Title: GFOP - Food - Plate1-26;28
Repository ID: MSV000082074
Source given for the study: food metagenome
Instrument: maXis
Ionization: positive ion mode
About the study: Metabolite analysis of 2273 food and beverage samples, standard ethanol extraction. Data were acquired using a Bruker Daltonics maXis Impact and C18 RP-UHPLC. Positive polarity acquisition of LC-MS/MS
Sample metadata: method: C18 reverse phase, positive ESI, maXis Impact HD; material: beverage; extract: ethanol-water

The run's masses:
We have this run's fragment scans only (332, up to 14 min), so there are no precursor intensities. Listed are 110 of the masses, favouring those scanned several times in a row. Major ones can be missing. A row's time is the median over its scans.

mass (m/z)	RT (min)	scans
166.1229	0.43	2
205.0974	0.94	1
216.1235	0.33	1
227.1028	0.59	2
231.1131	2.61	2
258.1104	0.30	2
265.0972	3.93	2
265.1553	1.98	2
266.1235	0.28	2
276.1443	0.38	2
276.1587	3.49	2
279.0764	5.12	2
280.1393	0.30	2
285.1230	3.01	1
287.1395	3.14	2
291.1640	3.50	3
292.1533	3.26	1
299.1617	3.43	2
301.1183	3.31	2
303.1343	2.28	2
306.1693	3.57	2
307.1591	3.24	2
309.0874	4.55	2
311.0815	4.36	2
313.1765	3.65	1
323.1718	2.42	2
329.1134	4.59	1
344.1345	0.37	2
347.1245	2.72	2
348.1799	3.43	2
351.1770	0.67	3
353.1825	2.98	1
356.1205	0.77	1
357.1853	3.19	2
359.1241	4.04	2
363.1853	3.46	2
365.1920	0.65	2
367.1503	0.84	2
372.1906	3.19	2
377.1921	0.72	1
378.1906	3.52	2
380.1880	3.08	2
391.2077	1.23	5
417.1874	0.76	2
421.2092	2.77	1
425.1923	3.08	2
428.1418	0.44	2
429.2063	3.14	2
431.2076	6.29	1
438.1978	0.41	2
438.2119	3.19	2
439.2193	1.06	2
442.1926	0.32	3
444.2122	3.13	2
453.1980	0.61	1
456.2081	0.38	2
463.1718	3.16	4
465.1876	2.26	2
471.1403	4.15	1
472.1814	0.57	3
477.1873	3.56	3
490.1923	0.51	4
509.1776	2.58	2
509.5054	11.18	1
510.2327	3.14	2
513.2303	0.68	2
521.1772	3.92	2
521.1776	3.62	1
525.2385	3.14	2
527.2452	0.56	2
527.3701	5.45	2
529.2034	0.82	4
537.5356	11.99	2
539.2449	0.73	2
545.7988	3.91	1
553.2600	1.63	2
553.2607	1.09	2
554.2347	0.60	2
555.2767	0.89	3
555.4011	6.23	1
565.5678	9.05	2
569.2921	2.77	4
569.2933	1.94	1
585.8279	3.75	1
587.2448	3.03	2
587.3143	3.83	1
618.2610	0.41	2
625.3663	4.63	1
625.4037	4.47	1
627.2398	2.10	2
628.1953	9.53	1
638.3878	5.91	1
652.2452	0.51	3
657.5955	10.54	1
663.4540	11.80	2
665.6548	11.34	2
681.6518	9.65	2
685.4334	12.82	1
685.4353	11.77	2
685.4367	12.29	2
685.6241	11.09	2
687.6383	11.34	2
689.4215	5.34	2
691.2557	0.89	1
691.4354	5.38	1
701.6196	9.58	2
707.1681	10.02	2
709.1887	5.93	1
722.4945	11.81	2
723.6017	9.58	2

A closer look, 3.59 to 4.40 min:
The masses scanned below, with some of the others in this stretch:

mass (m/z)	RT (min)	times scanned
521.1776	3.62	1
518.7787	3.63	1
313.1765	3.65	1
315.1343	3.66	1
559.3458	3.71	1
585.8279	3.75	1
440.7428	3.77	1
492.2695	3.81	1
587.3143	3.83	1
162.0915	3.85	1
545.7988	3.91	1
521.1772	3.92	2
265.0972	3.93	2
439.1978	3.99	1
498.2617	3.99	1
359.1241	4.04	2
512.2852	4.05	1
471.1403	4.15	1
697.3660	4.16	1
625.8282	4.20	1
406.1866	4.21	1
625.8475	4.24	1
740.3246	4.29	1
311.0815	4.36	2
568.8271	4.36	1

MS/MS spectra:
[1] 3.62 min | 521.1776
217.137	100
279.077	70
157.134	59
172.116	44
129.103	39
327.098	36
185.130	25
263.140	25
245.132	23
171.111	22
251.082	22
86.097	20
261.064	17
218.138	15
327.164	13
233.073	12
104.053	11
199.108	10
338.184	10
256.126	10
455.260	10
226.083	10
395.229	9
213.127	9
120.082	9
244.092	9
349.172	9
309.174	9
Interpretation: By mass alone: 157.134 C8H17N2O+, 86.097 C5H12N+. Commonly read as 86.097 (leucine or isoleucine immonium), though other structures fit.

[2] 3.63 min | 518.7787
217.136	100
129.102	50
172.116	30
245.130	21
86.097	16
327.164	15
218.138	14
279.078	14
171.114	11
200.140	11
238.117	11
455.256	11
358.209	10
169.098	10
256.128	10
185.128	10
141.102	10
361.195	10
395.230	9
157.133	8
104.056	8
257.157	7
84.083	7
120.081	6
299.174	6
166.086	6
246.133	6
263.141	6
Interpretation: By mass alone: 171.114 C8H15N2O2+, 141.102 C7H13N2O+, 129.102 C6H13N2O+, 120.081 C8H10N+.

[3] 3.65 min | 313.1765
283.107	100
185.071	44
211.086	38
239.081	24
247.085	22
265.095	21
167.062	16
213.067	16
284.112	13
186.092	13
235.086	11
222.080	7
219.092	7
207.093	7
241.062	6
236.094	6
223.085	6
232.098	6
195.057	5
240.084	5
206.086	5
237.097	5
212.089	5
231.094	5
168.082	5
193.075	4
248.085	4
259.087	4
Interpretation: Probably not a sample metabolite as such: calcium adduct ion, CaC9H29N4O5+. Estimated probability 0.55.

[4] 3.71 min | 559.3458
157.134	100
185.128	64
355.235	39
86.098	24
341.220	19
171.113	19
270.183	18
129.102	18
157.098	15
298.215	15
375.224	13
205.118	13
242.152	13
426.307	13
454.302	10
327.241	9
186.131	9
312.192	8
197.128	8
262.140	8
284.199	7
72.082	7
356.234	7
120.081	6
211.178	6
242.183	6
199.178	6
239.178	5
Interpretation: Likely formula C25H46N6O8 ([M+H]+, ion C25H47N6O8+). Estimated probability 0.98.

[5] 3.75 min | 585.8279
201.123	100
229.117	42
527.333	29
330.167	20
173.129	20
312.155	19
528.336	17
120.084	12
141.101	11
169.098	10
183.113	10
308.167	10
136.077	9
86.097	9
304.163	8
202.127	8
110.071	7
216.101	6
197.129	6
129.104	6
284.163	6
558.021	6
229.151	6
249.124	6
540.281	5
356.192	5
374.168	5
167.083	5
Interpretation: By mass alone: 173.129 C8H17N2O2+, 169.098 C8H13N2O2+, 86.097 C5H12N+.

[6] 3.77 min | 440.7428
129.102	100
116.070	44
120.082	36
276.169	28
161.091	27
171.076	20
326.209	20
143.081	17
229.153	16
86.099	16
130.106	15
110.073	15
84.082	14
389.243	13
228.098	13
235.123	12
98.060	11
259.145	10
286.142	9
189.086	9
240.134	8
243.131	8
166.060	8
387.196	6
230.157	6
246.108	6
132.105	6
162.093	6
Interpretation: By mass alone: 129.102 C6H13N2O+, 116.070 C5H10NO2+.

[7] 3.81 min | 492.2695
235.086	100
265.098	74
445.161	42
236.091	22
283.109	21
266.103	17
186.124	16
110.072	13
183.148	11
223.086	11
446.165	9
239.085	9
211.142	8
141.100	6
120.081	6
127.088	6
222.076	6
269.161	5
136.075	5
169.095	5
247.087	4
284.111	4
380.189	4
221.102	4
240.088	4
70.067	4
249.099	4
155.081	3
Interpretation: By mass alone: 120.081 C8H10N+, 110.072 C5H8N3+.

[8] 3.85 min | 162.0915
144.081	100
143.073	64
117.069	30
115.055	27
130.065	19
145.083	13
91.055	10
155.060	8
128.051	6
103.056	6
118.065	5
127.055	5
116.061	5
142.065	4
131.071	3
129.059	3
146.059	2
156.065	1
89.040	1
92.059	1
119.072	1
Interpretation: Fragment formulas: 144.081 C10H10N+, 130.065 C9H8N+, 115.055 C9H7+. Likely Indole-3-ethanol, OCCc1c[nH]c2ccccc12 (C10H11NO, [M+H]+). Estimated probability 0.77.
Possible structures for C10H11NO [M+H]+ (probability): 0.77 Indole-3-ethanol, OCCc1c[nH]c2ccccc12; 0.23 none of these

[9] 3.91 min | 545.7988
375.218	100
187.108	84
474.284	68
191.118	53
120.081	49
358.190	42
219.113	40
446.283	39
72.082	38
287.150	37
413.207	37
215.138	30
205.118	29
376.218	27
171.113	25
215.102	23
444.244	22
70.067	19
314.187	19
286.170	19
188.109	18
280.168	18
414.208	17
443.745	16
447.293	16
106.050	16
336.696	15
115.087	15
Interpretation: By mass alone: 171.113 C8H15N2O2+, 120.081 C8H10N+, 115.087 C5H11N2O+, 106.050 C3H8NO3+. Commonly read as 120.081 (phenylalanine immonium), though other structures fit.

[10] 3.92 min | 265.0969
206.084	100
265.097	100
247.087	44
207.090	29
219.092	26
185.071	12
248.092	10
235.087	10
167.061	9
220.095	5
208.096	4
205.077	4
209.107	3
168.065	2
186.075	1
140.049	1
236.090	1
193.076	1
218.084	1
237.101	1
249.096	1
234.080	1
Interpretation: Likely Perlolyrine, OCc1ccc(-c2nccc3c2[nH]c2ccccc23)o1 (C16H12N2O2, [M+H]+). Estimated probability 0.74.
Possible structures for C16H12N2O2 [M+H]+ (probability): 0.74 Perlolyrine, OCc1ccc(-c2nccc3c2[nH]c2ccccc23)o1; 0.26 none of these

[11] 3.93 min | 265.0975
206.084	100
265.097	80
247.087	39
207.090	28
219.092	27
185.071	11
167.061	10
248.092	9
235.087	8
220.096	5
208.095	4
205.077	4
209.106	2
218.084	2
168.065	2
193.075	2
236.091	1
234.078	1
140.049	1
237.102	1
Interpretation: Fragment formulas: 247.087 C16H11N2O+, 219.092 C15H11N2+. Likely Perlolyrine, OCc1ccc(-c2nccc3c2[nH]c2ccccc23)o1 (C16H12N2O2, [M+H]+). Estimated probability 0.74.
Possible structures for C16H12N2O2 [M+H]+ (probability): 0.74 Perlolyrine, OCc1ccc(-c2nccc3c2[nH]c2ccccc23)o1; 0.26 none of these

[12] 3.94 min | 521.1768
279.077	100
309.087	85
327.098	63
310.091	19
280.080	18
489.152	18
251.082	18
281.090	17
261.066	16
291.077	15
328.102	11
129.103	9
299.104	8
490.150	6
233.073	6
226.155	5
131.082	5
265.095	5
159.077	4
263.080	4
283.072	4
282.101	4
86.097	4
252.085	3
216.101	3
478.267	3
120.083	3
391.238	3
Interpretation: Losses from the precursor: CH4O to 489.152. By mass alone: 131.082 C5H11N2O2+, 129.103 C6H13N2O+.

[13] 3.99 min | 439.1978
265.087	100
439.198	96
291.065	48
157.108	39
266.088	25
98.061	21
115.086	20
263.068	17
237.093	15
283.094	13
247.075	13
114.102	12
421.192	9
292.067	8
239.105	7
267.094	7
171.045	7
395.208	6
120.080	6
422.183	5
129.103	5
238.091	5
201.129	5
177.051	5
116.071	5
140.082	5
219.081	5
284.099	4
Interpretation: Assigned product ions: 265.087 C17H13O3+, 157.108 C6H13N4O+, 115.086 C5H11N2O+, 98.061 C5H8NO+. [M+H]+ of C23H26N4O5; a weak lead is NC(N)=NCCCCNC(=O)C1c2cc(C=CC(=O)O)ccc2OC1c1ccc(O)cc1 or something close to it. Estimated probability 0.51.
Possible structures for C23H26N4O5 [M+H]+ (probability): 0.38 NC(N)=NCCCCNC(=O)C1c2cc(C=CC(=O)O)ccc2OC1c1ccc(O)cc1; 0.07 NC(N)=NCCCCNC(=O)C=Cc1ccc2c(c1)C(C(=O)O)C(c1ccc(O)cc1)O2; 0.03 N=C(N)NCCCCNC(=O)C1C(=Cc2ccc(O)cc2)C(=O)OC1c1ccc(O)cc1 (in silico); 0.52 none of these

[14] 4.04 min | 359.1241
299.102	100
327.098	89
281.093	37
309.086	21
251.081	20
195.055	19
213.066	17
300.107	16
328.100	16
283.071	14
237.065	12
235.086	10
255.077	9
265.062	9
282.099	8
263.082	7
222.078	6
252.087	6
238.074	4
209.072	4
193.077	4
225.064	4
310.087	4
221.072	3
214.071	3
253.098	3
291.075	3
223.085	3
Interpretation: Likely formula C18H18N2O6 ([M+H]+, ion C18H19N2O6+). Estimated probability 0.97.

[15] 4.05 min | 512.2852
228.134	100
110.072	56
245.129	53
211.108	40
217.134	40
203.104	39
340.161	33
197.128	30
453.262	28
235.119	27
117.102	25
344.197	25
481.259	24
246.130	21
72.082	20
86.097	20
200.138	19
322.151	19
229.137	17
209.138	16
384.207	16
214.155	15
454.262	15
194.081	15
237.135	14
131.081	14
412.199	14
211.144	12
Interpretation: By mass alone: 131.081 C5H11N2O2+, 86.097 C5H12N+. Commonly read as 86.097 (leucine or isoleucine immonium), though other structures fit.

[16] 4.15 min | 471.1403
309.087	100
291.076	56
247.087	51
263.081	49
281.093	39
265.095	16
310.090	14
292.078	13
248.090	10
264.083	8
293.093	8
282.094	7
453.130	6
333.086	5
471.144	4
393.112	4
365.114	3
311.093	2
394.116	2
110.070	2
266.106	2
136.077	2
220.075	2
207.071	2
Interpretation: Assigned product ions: 309.087 C17H13N2O4+, 291.076 C17H11N2O3+, 247.087 C16H11N2O+. Likely formula C23H22N2O9 ([M+H]+, ion C23H23N2O9+). Estimated probability 0.73.

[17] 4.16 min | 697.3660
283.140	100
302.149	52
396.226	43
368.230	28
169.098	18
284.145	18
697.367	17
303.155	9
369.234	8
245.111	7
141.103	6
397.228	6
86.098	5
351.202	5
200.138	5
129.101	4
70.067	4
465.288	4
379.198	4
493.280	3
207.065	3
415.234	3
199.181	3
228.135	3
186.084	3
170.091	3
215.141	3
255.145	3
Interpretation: Assigned product ions: 465.288 C27H37N4O3+, 169.098 C8H13N2O2+, 141.103 C7H13N2O+. Likely formula C34H48N8O8 ([M+H]+, ion C34H49N8O8+). Estimated probability 0.98.
Possible structures for C34H48N8O8 [M+H]+ (probability): 0.17 CCC(C)C(NC(=O)C(CC(N)=O)NC(=O)C(C)NC(=O)C1CCCN1)C(=O)N1CCCC1C(=O)NC(Cc1c[nH]c2ccccc12)C(=O)O (in silico); 0.83 none of these

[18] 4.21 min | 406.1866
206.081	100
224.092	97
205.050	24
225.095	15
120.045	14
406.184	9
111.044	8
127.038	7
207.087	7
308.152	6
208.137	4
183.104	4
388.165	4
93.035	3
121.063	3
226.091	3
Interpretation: Fragments: 224.092 C11H14NO4+, 206.081 C11H12NO3+, 205.050 C11H9O4+. The ion is C21H28NO7+. Estimated probability 0.91.

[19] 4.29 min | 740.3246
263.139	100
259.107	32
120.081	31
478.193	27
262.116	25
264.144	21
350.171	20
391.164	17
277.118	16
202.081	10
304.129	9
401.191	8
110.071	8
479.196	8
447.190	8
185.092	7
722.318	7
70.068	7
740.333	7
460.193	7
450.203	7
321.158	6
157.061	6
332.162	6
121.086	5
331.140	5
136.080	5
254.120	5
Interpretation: By mass alone: 157.061 C6H9N2O3+, 120.081 C8H10N+. Commonly read as 120.081 (phenylalanine immonium), though other structures fit.

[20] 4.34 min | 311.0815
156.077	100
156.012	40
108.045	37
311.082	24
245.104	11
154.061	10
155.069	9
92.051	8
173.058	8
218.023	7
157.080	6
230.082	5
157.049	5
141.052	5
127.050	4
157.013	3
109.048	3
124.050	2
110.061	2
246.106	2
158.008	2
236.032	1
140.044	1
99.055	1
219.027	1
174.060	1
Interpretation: Likely Sulfadimethoxine, COc1cc(NS(=O)(=O)c2ccc(N)cc2)nc(OC)n1 (C12H14N4O4S, [M+H]+). Estimated probability 0.79.
Possible structures for C12H14N4O4S [M+H]+ (probability): 0.79 Sulfadimethoxine, COc1cc(NS(=O)(=O)c2ccc(N)cc2)nc(OC)n1; 0.09 sulphamoprine, COc1cc(OC)nc(NS(=O)(=O)c2ccc(N)cc2)n1; 0.05 Sulfadoxine, COc1ncnc(NS(=O)(=O)c2ccc(N)cc2)c1OC; 0.07 none of these

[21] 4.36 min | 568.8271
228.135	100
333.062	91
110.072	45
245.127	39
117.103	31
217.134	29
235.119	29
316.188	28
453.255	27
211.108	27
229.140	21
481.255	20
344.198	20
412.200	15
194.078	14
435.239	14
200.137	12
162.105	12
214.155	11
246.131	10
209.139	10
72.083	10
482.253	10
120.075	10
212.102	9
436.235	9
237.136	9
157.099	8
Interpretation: By mass alone: 117.103 C5H13N2O+.

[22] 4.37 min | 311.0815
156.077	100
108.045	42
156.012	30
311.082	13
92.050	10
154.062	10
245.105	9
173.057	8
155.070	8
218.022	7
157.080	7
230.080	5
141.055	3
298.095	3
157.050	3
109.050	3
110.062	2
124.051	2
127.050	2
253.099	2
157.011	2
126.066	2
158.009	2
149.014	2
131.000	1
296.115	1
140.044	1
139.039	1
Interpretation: Peaks explained: 156.077 C6H10N3O2+, 156.012 C6H6NO2S+, 108.045 C6H6NO+, 92.050 C6H6N+. Likely Sulfadimethoxine, COc1cc(NS(=O)(=O)c2ccc(N)cc2)nc(OC)n1 (C12H14N4O4S, [M+H]+). Estimated probability 0.78.
Possible structures for C12H14N4O4S [M+H]+ (probability): 0.78 Sulfadimethoxine, COc1cc(NS(=O)(=O)c2ccc(N)cc2)nc(OC)n1; 0.09 sulphamoprine, COc1cc(OC)nc(NS(=O)(=O)c2ccc(N)cc2)n1; 0.05 Sulfadoxine, COc1ncnc(NS(=O)(=O)c2ccc(N)cc2)c1OC; 0.08 none of these

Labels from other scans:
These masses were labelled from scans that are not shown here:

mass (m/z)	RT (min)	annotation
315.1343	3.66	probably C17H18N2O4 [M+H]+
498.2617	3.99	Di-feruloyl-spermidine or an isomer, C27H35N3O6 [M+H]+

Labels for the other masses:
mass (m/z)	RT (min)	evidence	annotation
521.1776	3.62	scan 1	unlabelled
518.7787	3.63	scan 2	unlabelled
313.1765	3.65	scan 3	probably a calcium adduct ion
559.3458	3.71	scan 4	probably C25H46N6O8 [M+H]+
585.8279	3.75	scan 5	unlabelled
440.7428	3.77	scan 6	unlabelled
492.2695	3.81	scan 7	unlabelled
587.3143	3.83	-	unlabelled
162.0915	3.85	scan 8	likely Indole-3-ethanol, C10H11NO [M+H]+
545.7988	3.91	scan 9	unlabelled
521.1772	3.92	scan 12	unlabelled
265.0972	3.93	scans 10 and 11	likely Perlolyrine, C16H12N2O2 [M+H]+
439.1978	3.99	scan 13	tentatively NC(N)=NCCCCNC(=O)C1c2cc(C=CC(=O)O)ccc2OC1c1ccc(O)cc1 or an isomer, C23H26N4O5 [M+H]+
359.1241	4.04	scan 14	probably C18H18N2O6 [M+H]+
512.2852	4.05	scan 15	unlabelled
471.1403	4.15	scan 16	probably C23H22N2O9 [M+H]+
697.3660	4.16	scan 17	probably C34H48N8O8 [M+H]+
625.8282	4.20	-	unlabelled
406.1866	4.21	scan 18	C21H28NO7+
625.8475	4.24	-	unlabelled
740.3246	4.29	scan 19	unlabelled
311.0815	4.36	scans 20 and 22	likely Sulfadimethoxine, C12H14N4O4S [M+H]+, often an added standard
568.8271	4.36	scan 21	unlabelled